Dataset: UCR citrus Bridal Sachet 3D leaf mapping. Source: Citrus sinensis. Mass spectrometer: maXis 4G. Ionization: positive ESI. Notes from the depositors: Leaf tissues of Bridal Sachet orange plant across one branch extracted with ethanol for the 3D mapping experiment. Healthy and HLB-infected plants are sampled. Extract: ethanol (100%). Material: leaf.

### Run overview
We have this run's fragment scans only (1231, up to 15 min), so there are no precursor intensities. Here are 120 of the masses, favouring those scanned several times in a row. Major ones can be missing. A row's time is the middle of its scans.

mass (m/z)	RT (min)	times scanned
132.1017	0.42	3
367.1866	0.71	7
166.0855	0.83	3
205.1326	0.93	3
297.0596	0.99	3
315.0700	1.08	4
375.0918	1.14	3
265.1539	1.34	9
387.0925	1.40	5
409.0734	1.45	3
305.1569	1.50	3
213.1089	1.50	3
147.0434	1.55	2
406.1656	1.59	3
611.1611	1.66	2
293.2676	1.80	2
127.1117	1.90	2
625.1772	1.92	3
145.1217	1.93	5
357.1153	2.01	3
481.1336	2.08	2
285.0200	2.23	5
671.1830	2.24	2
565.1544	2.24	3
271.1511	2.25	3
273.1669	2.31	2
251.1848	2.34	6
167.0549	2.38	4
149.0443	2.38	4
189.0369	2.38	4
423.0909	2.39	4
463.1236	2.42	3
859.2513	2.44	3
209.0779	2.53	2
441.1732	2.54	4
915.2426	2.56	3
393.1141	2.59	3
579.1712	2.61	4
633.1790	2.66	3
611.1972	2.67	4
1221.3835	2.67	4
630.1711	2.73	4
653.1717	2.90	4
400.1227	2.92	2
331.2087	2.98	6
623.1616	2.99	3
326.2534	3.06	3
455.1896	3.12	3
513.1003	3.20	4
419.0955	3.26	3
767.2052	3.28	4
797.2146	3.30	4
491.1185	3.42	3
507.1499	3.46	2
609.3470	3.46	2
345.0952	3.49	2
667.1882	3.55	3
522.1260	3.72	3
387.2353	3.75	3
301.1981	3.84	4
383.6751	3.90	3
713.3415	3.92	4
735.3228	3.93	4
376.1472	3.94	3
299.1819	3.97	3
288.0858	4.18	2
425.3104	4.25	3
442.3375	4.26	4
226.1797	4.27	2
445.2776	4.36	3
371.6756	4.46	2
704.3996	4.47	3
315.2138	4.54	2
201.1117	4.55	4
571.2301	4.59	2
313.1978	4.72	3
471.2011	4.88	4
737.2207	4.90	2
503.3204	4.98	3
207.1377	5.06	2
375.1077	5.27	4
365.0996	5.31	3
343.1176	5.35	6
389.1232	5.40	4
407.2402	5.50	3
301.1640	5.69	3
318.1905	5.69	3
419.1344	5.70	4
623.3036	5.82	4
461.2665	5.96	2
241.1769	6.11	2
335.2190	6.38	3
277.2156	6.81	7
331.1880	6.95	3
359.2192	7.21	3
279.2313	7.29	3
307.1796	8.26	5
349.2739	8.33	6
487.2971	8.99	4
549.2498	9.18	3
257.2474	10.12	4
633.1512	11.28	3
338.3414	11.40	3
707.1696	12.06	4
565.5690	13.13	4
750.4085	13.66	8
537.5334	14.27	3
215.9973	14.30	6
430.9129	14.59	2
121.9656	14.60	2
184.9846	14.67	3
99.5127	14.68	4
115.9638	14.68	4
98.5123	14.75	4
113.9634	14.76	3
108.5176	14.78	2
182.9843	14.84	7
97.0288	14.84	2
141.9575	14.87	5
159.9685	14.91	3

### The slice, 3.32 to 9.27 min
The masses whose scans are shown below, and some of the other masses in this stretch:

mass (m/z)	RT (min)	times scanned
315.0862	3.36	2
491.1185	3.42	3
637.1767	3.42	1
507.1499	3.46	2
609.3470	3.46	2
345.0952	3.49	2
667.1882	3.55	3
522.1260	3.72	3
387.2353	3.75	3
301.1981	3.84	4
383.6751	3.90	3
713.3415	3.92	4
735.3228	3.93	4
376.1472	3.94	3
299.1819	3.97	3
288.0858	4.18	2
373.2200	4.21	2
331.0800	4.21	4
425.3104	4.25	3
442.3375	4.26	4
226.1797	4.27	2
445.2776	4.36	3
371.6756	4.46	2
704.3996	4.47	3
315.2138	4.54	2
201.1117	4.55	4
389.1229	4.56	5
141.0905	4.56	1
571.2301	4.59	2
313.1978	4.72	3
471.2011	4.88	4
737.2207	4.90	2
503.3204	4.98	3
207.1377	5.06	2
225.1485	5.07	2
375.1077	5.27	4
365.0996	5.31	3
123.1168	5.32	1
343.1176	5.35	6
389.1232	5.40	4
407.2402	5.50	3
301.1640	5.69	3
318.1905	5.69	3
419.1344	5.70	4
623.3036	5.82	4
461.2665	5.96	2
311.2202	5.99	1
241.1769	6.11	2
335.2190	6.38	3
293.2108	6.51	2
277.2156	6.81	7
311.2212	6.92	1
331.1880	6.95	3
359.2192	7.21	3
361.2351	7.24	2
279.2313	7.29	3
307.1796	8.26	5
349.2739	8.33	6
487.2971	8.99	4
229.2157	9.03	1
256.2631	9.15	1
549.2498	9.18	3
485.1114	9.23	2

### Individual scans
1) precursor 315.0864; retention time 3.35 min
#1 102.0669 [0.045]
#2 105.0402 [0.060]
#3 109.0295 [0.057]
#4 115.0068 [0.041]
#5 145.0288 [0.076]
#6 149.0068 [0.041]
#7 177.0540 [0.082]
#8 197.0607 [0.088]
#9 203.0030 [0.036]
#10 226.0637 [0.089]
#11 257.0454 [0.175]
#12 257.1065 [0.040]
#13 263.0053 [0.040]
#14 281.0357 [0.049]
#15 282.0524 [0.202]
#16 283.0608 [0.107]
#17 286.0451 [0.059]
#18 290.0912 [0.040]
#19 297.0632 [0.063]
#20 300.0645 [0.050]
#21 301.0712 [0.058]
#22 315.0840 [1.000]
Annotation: C17H15O6+; most likely C17H14O6 as [M+H]+. No structure assigned. Estimated probability 0.91.
Peak formulas, by exact mass:
  315.0840: C17H15O6+ (precursor)
  301.0712: C16H13O6+ loss of CH2
  283.0608: C16H11O5+ loss of CH4O
  257.0454: C14H9O5+ loss of C3H6O
  197.0607: C13H9O2+
  177.0540: C10H9O3+
  149.0068: C4H5O6+
  145.0288: C9H5O2+
  109.0295: C6H5O2+
Possible structures for C17H14O6 [M+H]+ (probability):
  Koparin 2'-methyl ether, COc1ccc(-c2coc3cc(O)ccc3c2=O)c(OC)c1O, p=6%
  7,8-dihydroxy-1,2-dimethoxy-3-methylanthracene-9,10-dione, COc1c(C)cc2c(c1OC)C(=O)c1c(ccc(O)c1O)C2=O, p=5%
  other, p=89%

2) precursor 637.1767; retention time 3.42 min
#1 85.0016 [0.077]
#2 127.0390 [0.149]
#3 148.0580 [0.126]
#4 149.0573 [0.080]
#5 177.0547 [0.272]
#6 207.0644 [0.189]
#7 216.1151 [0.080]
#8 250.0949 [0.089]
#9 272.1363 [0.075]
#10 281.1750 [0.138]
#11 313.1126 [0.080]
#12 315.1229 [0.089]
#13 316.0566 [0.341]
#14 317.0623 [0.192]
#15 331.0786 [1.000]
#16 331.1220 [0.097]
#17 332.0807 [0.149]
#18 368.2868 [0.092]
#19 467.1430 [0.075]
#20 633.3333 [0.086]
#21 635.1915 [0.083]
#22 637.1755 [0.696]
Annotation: Tentative composition C29H33O16+. Estimated probability 0.80.
Peak formulas, by exact mass:
  637.1755: C29H33O16+ (precursor)
  331.1220: C11H23O11+
  331.0786: C17H15O7+
  317.0623: C16H13O7+
  315.1229: C18H19O5+
  313.1126: C11H21O10+
  281.1750: C16H25O4+
  207.0644: C11H11O4+
  177.0547: C10H9O3+
  127.0390: C6H7O3+

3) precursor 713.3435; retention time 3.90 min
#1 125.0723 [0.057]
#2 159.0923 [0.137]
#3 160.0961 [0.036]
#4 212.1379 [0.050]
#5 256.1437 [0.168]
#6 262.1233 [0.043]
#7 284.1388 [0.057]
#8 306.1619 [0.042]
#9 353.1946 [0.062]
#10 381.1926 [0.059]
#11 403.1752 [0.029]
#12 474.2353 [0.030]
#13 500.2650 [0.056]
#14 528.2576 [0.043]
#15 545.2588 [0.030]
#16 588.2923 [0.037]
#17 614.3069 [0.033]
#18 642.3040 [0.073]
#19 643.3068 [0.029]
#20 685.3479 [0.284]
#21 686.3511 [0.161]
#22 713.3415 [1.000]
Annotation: C37H45N8O7+; most likely C37H44N8O7 as [M+H]+. No structure assigned. Estimated probability 0.96. Class: Carboxylic acids and derivatives.
Peak formulas, by exact mass:
  713.3415: C37H45N8O7+ (precursor)
  685.3479: C36H45N8O6+ loss of CO
  642.3040: C34H40N7O6+ loss of C3H5NO
  614.3069: C33H40N7O5+ loss of C4H5NO2
  284.1388: C16H18N3O2+
  256.1437: C15H18N3O+
  212.1379: C10H18N3O2+
  159.0923: C10H11N2+
Possible structures for C37H44N8O7 [M+H]+ (probability):
  CC1NC(=O)CNC(=O)CNC(=O)C(Cc2ccccc2)NC(=O)C(Cc2c[nH]c3ccccc23)NC(=O)C2CCCN2C(=O)C2CCCN2C1=O (in silico), p=21%
  other, p=79%

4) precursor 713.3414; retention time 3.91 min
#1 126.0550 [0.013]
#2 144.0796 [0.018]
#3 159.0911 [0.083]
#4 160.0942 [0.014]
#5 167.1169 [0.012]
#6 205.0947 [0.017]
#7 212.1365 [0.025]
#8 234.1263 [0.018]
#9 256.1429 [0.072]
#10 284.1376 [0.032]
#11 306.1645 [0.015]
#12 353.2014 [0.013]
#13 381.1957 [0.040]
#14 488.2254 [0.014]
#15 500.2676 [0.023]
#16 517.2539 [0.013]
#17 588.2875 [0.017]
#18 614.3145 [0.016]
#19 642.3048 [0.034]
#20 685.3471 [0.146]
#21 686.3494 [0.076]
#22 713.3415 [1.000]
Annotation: C37H45N8O7+; most likely C37H44N8O7 as [M+H]+. No structure assigned. Estimated probability 0.96. Class: Carboxylic acids and derivatives.
Peak formulas, by exact mass:
  713.3415: C37H45N8O7+ (precursor)
  685.3471: C36H45N8O6+ loss of CO
  642.3048: C34H40N7O6+ loss of C3H5NO
  588.2875: C31H38N7O5+
  284.1376: C16H18N3O2+
  256.1429: C15H18N3O+
  234.1263: C17H16N+
  167.1169: C9H15N2O+
  159.0911: C10H11N2+
  144.0796: C10H10N+
  126.0550: C6H8NO2+
Possible structures for C37H44N8O7 [M+H]+ (probability):
  CC1NC(=O)CNC(=O)CNC(=O)C(Cc2ccccc2)NC(=O)C(Cc2c[nH]c3ccccc23)NC(=O)C2CCCN2C(=O)C2CCCN2C1=O (in silico), p=21%
  other, p=79%

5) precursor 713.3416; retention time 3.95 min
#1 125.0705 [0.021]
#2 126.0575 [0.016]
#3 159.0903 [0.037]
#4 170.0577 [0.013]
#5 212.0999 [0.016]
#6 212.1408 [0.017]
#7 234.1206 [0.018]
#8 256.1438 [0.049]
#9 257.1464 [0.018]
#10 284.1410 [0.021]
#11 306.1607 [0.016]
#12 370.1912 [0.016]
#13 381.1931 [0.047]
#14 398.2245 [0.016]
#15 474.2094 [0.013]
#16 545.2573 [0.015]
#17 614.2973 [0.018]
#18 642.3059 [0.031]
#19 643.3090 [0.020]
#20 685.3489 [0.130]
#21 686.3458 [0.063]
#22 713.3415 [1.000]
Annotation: C37H45N8O7+; most likely C37H44N8O7 as [M+H]+. No structure assigned. Estimated probability 0.93. Class: Carboxylic acids and derivatives.
Peak formulas, by exact mass:
  713.3415: C37H45N8O7+ (precursor)
  685.3489: C36H45N8O6+ loss of CO
  642.3059: C34H40N7O6+ loss of C3H5NO
  614.2973: C34H40N5O6+ loss of C3H5N3O
  370.1912: C24H24N3O+
  306.1607: C19H20N3O+
  256.1438: C15H18N3O+
  212.1408: C15H18N+
  159.0903: C10H11N2+
  125.0705: C6H9N2O+
Possible structures for C37H44N8O7 [M+H]+ (probability):
  CC1NC(=O)CNC(=O)CNC(=O)C(Cc2ccccc2)NC(=O)C(Cc2c[nH]c3ccccc23)NC(=O)C2CCCN2C(=O)C2CCCN2C1=O (in silico), p=21%
  other, p=79%

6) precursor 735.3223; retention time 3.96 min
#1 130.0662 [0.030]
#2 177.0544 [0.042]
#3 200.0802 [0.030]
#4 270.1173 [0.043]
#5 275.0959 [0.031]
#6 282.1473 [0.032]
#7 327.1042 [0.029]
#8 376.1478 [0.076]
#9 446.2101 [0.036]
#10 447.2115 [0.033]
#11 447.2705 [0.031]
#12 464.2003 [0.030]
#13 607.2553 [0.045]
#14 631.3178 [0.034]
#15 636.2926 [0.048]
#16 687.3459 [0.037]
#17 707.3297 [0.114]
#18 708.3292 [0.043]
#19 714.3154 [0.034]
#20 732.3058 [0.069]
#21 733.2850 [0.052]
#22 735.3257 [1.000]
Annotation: Appears at about the same time as scan 3, and together they fit one molecule, C37H44N8O7, as [M+H]+ there and [M+Na]+ here. Tentatively Citrusin II, CC1NC(=O)C2CCCN2C(=O)CNC(=O)CNC(=O)C(Cc2c[nH]c3ccccc23)NC(=O)C(Cc2ccccc2)NC(=O)C2CCCN2C1=O or a related isomer (C37H44N8O7, [M+Na]+). This scan alone may not settle the call. Estimated probability 0.51.
Peak formulas, by exact mass:
  735.3257: C37H44N8NaO7+ (precursor)
  707.3297: C36H44N8NaO6+ loss of CO
  177.0544: C10H9O3+
  130.0662: C9H8N+

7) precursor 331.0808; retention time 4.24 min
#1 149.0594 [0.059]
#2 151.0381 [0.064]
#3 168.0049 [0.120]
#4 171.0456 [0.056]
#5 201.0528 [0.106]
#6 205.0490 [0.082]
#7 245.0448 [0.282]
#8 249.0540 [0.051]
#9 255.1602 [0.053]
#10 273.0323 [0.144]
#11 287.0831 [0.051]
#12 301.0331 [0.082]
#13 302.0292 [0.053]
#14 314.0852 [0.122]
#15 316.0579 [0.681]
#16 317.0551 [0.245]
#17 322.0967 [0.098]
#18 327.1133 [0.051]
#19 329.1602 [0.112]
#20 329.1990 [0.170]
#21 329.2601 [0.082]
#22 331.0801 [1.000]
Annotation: Ion formula C17H15O7+; adduct and structure open. Estimated probability 0.92. Class: Flavonoids.
Peak formulas, by exact mass:
  331.0801: C17H15O7+ (precursor)
  301.0331: C15H9O7+ loss of C2H6
  249.0540: C16H9O3+
  245.0448: C13H9O5+ loss of C4H6O2
  205.0490: C11H9O4+
  201.0528: C12H9O3+
  151.0381: C8H7O3+
  149.0594: C9H9O2+

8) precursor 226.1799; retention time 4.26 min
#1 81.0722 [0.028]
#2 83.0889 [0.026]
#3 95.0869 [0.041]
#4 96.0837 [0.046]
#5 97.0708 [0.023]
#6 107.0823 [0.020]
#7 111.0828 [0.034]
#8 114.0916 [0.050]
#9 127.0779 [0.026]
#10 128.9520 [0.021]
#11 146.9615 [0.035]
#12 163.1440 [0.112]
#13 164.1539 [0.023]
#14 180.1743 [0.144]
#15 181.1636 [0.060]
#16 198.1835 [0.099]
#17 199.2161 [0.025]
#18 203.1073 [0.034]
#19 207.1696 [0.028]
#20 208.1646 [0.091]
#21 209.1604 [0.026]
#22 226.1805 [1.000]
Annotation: C13H24NO2+; most likely C13H23NO2 as [M+H]+. No structure assigned.

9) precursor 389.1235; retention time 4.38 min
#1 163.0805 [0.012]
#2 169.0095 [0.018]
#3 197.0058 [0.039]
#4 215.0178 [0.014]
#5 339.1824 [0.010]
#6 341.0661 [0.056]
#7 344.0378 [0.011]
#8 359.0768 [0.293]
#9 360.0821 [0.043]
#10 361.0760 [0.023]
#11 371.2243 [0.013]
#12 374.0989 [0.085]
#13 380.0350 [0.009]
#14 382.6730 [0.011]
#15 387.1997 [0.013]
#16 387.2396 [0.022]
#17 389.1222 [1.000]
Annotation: [M+H]+ of C20H20O8: 5-Demethylnobiletin, COc1ccc(-c2cc(=O)c3c(O)c(OC)c(OC)c(OC)c3o2)cc1OC, or an isomer much like it. Estimated probability 0.92. Class: Flavonoids.
Peak formulas, by exact mass:
  389.1222: C20H21O8+ (precursor)
  359.0768: C18H15O8+ loss of C2H6
  341.0661: C18H13O7+
  215.0178: C8H7O7+
  197.0058: C8H5O6+
Possible structures for C20H20O8 [M+H]+ (probability):
  5-Demethylnobiletin, COc1ccc(-c2cc(=O)c3c(O)c(OC)c(OC)c(OC)c3o2)cc1OC, p=23%
  UNII-8YB4C23QVN, COc1ccc(-c2cc(=O)c3c(OC)c(OC)c(O)c(OC)c3o2)cc1OC, p=7%
  other, p=70%

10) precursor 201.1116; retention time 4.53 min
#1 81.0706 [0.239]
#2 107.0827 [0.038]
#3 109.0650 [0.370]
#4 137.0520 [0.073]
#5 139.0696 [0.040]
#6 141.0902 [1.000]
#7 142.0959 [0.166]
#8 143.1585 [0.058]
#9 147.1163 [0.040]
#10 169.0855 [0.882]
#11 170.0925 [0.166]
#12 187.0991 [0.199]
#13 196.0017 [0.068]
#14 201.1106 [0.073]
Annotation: C10H17O4+; most likely C10H16O4 as [M+H]+. No structure assigned. Estimated probability 0.98.
Peak formulas, by exact mass:
  201.1106: C10H17O4+ (precursor)
  169.0855: C9H13O3+ loss of CH4O
  141.0902: C8H13O2+ loss of C2H4O2
  109.0650: C7H9O+ loss of C3H8O3
  81.0706: C6H9+
Possible structures for C10H16O4 [M+H]+ (probability):
  dimethyl cyclohexanedicarboxylate, COC(=O)C1CCC(C(=O)OC)CC1, p=21%
  dimethyl cyclohexane-1,1-dicarboxylate, COC(=O)C1(C(=O)OC)CCCCC1, p=8%
  dimethyl (1R,2R)-cyclohexane-1,2-dicarboxylate, COC(=O)C1CCCCC1C(=O)OC, p=4%
  dimethyl 3-methylcyclopentane-1,1-dicarboxylate, COC(=O)C1(C(=O)OC)CCC(C)C1, p=4%
  other, p=63%

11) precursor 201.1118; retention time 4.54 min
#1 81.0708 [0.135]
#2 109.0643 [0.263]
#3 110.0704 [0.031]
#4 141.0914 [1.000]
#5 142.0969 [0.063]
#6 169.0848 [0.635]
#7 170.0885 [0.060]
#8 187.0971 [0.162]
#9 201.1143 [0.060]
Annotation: C10H17O4+; most likely C10H16O4 as [M+H]+. No structure assigned. Estimated probability 0.99.
Peak formulas, by exact mass:
  187.0971: C9H15O4+ loss of CH2
  169.0848: C9H13O3+ loss of CH4O
  141.0914: C8H13O2+ loss of C2H4O2
  109.0643: C7H9O+ loss of C3H8O3
  81.0708: C6H9+
Possible structures for C10H16O4 [M+H]+ (probability):
  dimethyl cyclohexanedicarboxylate, COC(=O)C1CCC(C(=O)OC)CC1, p=21%
  dimethyl cyclohexane-1,1-dicarboxylate, COC(=O)C1(C(=O)OC)CCCCC1, p=8%
  dimethyl (1R,2R)-cyclohexane-1,2-dicarboxylate, COC(=O)C1CCCCC1C(=O)OC, p=4%
  dimethyl 3-methylcyclopentane-1,1-dicarboxylate, COC(=O)C1(C(=O)OC)CCC(C)C1, p=4%
  other, p=63%

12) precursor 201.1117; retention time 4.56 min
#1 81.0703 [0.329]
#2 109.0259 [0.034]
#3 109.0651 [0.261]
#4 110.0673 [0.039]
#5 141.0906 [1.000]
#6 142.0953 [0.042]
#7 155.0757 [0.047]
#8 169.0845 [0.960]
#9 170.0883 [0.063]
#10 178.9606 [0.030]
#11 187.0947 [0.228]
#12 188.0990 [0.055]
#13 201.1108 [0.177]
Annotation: C10H17O4+; most likely C10H16O4 as [M+H]+. No structure assigned. Estimated probability 0.98.
Peak formulas, by exact mass:
  201.1108: C10H17O4+ (precursor)
  187.0947: C9H15O4+ loss of CH2
  169.0845: C9H13O3+ loss of CH4O
  141.0906: C8H13O2+ loss of C2H4O2
  109.0651: C7H9O+ loss of C3H8O3
  81.0703: C6H9+
Possible structures for C10H16O4 [M+H]+ (probability):
  dimethyl cyclohexanedicarboxylate, COC(=O)C1CCC(C(=O)OC)CC1, p=21%
  dimethyl cyclohexane-1,1-dicarboxylate, COC(=O)C1(C(=O)OC)CCCCC1, p=8%
  dimethyl (1R,2R)-cyclohexane-1,2-dicarboxylate, COC(=O)C1CCCCC1C(=O)OC, p=4%
  dimethyl 3-methylcyclopentane-1,1-dicarboxylate, COC(=O)C1(C(=O)OC)CCC(C)C1, p=4%
  other, p=63%

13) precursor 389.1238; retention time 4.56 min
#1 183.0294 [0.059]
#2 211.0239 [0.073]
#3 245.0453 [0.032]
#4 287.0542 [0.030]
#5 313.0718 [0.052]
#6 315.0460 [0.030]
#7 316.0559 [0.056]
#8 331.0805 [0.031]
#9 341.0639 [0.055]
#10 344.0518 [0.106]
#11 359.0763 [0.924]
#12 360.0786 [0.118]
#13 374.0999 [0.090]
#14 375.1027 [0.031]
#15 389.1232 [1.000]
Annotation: C20H21O8+; most likely C20H20O8 as [M+H]+. No structure assigned. Estimated probability 0.98. Class: Flavonoids.
Peak formulas, by exact mass:
  389.1232: C20H21O8+ (precursor)
  359.0763: C18H15O8+ loss of C2H6
  341.0639: C18H13O7+
  313.0718: C17H13O6+ loss of C3H8O2
  211.0239: C9H7O6+
  183.0294: C8H7O5+

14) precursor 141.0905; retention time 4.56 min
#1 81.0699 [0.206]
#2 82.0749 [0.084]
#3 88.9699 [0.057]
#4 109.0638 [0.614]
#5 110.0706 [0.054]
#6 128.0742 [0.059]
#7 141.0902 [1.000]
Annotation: Ion formula C8H13O2+; adduct and structure open. Estimated probability 0.99.
Peak formulas, by exact mass:
  141.0902: C8H13O2+ (precursor)
  109.0638: C7H9O+ loss of CH4O
  81.0699: C6H9+ loss of C2H4O2

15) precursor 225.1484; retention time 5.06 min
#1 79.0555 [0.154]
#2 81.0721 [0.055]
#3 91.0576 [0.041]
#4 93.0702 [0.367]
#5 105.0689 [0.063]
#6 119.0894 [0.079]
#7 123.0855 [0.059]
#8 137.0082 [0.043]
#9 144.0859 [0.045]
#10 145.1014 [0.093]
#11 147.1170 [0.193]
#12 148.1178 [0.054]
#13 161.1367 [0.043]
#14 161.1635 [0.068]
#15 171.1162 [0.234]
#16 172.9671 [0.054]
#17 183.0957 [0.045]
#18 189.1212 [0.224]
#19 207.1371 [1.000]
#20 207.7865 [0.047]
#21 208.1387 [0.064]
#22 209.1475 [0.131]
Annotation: Ion formula C13H21O3+; adduct and structure open. Estimated probability 0.99.
Peak formulas, by exact mass:
  207.1371: C13H19O2+ loss of H2O
  171.1162: C13H15+ loss of 3 H2O
  147.1170: C11H15+ loss of C2H6O3
  145.1014: C11H13+
  105.0689: C8H9+
  93.0702: C7H9+
  79.0555: C6H7+

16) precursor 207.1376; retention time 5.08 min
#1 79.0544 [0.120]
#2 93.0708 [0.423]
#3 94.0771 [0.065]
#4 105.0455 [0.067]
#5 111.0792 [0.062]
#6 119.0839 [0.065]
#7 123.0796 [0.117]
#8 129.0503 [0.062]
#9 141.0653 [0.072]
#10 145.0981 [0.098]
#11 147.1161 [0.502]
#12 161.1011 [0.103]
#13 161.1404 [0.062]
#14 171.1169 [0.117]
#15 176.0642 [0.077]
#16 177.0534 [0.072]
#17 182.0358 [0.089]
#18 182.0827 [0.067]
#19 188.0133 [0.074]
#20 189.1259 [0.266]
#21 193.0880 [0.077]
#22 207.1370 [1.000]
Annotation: Ion formula C13H19O2+; adduct and structure open. Estimated probability 0.98.
Peak formulas, by exact mass:
  207.1370: C13H19O2+ (precursor)
  189.1259: C13H17O+ loss of H2O
  171.1169: C13H15+ loss of 2 H2O
  147.1161: C11H15+ loss of C2H4O2
  123.0796: C8H11O+ loss of C5H8O
  119.0839: C9H11+ loss of C4H8O2
  111.0792: C7H11O+ loss of C6H8O
  93.0708: C7H9+
  79.0544: C6H7+

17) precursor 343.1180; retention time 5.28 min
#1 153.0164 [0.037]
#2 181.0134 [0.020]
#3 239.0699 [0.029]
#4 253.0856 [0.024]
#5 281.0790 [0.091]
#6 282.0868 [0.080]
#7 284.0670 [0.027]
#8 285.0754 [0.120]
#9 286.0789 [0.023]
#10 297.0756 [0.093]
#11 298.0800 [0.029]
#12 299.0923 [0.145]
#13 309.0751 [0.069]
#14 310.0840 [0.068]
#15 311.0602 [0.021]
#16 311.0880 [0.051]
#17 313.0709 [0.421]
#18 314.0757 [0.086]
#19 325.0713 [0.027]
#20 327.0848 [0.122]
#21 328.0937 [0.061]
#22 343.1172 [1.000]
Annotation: [M+H]+, C19H18O6, COc1ccc(-c2cc(=O)c3c(OC)c(OC)c(OC)cc3o2)cc1, Scutellarein tetramethyl ether [level 2]. Class: Phenylpropanoids and polyketides / Flavonoids.
Peak formulas, by exact mass:
  343.1172: C19H19O6+ (precursor)
  327.0848: C18H15O6+ loss of CH4
  313.0709: C17H13O6+ loss of C2H6
  311.0880: C18H15O5+ loss of CH4O
  309.0751: C18H13O5+
  299.0923: C17H15O5+ loss of C2H4O
  297.0756: C17H13O5+ loss of C2H6O
  285.0754: C16H13O5+ loss of C3H6O
  281.0790: C17H13O4+ loss of C2H6O2
  253.0856: C16H13O3+ loss of C3H6O3
  239.0699: C15H11O3+
  181.0134: C8H5O5+
  153.0164: C7H5O4+

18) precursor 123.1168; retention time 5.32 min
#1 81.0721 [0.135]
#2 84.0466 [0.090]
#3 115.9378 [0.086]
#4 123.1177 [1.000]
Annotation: Ion formula C9H15+; adduct and structure open. This scan alone may not settle the call.

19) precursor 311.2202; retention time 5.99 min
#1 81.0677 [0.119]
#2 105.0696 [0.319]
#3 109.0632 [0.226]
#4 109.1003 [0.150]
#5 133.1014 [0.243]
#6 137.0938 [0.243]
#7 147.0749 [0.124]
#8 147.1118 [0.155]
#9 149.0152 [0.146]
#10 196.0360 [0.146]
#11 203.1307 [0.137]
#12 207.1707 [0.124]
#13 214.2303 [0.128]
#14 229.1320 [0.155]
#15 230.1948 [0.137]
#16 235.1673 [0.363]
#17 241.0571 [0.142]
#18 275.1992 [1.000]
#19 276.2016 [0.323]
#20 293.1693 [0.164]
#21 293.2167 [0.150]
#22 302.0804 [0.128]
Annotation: Tentative composition C18H31O4+. Much of the strong signal is not assigned to this ion.

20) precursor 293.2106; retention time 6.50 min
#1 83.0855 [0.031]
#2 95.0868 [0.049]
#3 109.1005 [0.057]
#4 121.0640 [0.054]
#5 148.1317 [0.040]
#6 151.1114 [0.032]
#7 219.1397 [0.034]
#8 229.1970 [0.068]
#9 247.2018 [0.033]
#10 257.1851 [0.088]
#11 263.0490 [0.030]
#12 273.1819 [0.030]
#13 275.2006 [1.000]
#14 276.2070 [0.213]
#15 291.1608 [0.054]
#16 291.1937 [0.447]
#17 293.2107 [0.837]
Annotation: Ion formula C18H29O3+; adduct and structure open. Estimated probability 0.96.
Peak formulas, by exact mass:
  293.2107: C18H29O3+ (precursor)
  275.2006: C18H27O2+ loss of H2O
  121.0640: C8H9O+
  109.1005: C8H13+

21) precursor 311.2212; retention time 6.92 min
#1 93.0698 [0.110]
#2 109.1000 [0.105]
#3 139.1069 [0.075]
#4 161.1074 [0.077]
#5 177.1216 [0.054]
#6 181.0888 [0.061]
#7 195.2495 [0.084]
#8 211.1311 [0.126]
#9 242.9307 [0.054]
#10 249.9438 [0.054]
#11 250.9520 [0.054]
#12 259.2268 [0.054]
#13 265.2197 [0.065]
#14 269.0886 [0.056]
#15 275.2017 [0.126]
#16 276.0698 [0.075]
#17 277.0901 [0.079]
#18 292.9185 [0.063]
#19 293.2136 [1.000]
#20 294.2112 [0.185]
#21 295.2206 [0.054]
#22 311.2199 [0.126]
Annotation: C18H31O4+; most likely C18H30O4 as [M+H]+. No structure assigned.

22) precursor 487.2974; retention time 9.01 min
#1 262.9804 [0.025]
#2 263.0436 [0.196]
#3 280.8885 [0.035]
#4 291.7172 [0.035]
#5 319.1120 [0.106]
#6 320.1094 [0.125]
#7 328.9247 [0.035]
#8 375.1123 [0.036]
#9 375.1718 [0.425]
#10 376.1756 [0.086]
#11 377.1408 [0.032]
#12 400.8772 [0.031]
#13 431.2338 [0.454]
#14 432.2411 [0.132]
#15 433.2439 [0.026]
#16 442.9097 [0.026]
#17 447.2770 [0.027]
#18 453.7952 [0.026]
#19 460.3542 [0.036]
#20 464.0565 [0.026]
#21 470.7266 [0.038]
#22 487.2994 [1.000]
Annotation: Tentative composition C29H44O4P+. This scan alone may not settle the call. Estimated probability 0.71.
Peak formulas, by exact mass:
  487.2994: C29H44O4P+ (precursor)
  431.2338: C25H36O4P+ loss of C4H8
  375.1718: C21H28O4P+
  263.0436: C13H12O4P+
Possible structures for C29H43O4P [M+H]+ (probability):
  CC(C)(C)c1cc2c(c(C(C)(C)C)c1)OP(=O)(O)Oc1c(cc(C(C)(C)C)cc1C(C)(C)C)C2, p=25%
  other, p=75%

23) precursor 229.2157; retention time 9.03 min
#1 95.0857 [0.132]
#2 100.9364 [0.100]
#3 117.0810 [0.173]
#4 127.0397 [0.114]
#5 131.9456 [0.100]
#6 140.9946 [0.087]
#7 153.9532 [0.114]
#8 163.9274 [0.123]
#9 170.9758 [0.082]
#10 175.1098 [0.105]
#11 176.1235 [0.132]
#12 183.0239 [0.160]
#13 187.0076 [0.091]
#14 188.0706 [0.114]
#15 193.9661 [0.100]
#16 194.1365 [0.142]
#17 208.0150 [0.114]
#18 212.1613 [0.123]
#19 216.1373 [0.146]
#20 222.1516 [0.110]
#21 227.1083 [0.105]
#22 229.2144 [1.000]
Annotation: Tentative composition C14H29O2+. This scan alone may not settle the call. Much of the strong signal is not assigned to this ion.

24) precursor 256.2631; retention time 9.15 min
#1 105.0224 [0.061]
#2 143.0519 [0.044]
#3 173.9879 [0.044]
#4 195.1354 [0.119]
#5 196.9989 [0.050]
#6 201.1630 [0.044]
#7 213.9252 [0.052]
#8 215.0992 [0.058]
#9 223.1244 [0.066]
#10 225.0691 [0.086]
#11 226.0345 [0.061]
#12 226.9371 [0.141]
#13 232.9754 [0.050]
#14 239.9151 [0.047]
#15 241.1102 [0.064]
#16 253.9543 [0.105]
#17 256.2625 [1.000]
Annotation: Tentative composition C16H34NO+. This scan alone may not settle the call.

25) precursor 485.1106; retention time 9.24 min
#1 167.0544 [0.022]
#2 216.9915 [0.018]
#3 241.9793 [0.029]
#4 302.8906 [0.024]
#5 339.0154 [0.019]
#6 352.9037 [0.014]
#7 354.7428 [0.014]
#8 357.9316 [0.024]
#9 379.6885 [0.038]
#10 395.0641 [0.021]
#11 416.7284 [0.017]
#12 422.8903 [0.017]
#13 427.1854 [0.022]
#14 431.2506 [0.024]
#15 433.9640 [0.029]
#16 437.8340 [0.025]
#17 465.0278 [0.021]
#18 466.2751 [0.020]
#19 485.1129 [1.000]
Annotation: Ion formula C23H21F3N2NaO3S+; adduct and structure open. This ion alone may not settle the call.

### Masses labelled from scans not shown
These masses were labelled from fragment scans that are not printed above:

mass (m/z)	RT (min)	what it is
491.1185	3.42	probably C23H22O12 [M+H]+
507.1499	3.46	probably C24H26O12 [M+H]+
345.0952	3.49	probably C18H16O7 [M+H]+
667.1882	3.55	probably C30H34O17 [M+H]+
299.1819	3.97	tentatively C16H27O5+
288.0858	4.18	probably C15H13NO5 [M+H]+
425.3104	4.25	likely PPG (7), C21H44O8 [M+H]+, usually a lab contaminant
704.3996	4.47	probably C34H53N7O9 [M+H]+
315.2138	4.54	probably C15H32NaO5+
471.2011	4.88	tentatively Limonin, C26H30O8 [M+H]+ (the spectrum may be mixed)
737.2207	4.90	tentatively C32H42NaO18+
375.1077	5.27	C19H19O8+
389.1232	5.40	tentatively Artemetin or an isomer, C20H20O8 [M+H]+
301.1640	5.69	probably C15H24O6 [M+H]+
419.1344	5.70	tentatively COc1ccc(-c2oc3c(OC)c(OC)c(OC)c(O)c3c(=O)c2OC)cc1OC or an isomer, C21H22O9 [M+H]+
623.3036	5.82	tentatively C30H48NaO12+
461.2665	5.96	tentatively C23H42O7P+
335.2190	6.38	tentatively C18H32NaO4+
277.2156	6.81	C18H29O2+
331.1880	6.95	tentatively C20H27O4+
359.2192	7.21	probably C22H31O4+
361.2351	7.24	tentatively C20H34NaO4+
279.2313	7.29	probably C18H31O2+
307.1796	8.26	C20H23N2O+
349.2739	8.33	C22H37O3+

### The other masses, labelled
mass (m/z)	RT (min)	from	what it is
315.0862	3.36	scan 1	probably C17H14O6 [M+H]+
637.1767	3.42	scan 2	tentatively C29H33O16+
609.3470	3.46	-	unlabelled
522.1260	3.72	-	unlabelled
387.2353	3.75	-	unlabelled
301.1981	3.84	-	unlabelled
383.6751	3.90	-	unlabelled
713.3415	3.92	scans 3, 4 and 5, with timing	probably [M+H]+ of the molecule that gives 735.3228 (tentatively Citrusin II or an isomer)
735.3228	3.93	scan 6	tentatively Citrusin II or an isomer, C37H44N8O7 [M+Na]+
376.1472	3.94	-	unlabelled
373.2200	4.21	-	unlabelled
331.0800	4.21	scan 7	C17H15O7+
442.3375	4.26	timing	probably [M+NH4]+ of the molecule that gives 425.3104 (likely PPG (7)), usually a lab contaminant
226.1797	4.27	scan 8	probably C13H23NO2 [M+H]+
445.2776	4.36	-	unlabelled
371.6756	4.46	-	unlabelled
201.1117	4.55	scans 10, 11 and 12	probably C10H16O4 [M+H]+
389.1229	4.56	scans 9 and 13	5-Demethylnobiletin or an isomer, C20H20O8 [M+H]+
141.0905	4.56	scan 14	C8H13O2+
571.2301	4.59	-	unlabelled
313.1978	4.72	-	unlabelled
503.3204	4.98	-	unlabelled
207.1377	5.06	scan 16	C13H19O2+
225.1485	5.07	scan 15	C13H21O3+
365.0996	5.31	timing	probably [M+Na]+ of the molecule that gives 343.1176 (putatively Scutellarein tetramethyl ether)
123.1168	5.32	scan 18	probably C9H15+
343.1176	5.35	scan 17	putatively Scutellarein tetramethyl ether, C19H18O6 [M+H]+
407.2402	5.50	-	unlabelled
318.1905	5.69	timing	probably [M+NH4]+ of the molecule that gives 301.1640 (C15H24O6)
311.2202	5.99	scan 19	tentatively C18H31O4+ (the spectrum may be mixed)
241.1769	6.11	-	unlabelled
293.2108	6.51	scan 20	C18H29O3+
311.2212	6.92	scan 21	probably C18H30O4 [M+H]+
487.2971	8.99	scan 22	tentatively C29H44O4P+
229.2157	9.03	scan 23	tentatively C14H29O2+ (the spectrum may be mixed)
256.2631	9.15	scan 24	tentatively C16H34NO+
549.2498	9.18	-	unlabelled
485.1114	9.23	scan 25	probably C23H21F3N2NaO3S+

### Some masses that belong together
- At 3.93 min, 2 masses probably come from one molecule, tentatively Citrusin II or an isomer (C37H44N8O7): 735.3228 [M+Na]+ and 713.3415 [M+H]+.
- At 4.25 min, 2 masses probably come from one molecule, likely PPG (7) (C21H44O8), usually a lab contaminant: 425.3104 [M+H]+ and 442.3375 [M+NH4]+.
- At 5.35 min, 2 masses probably come from one molecule, putatively Scutellarein tetramethyl ether (C19H18O6): 343.1176 [M+H]+ and 365.0996 [M+Na]+.
- At 5.69 min, 2 masses probably come from one molecule, C15H24O6: 301.1640 [M+H]+ and 318.1905 [M+NH4]+.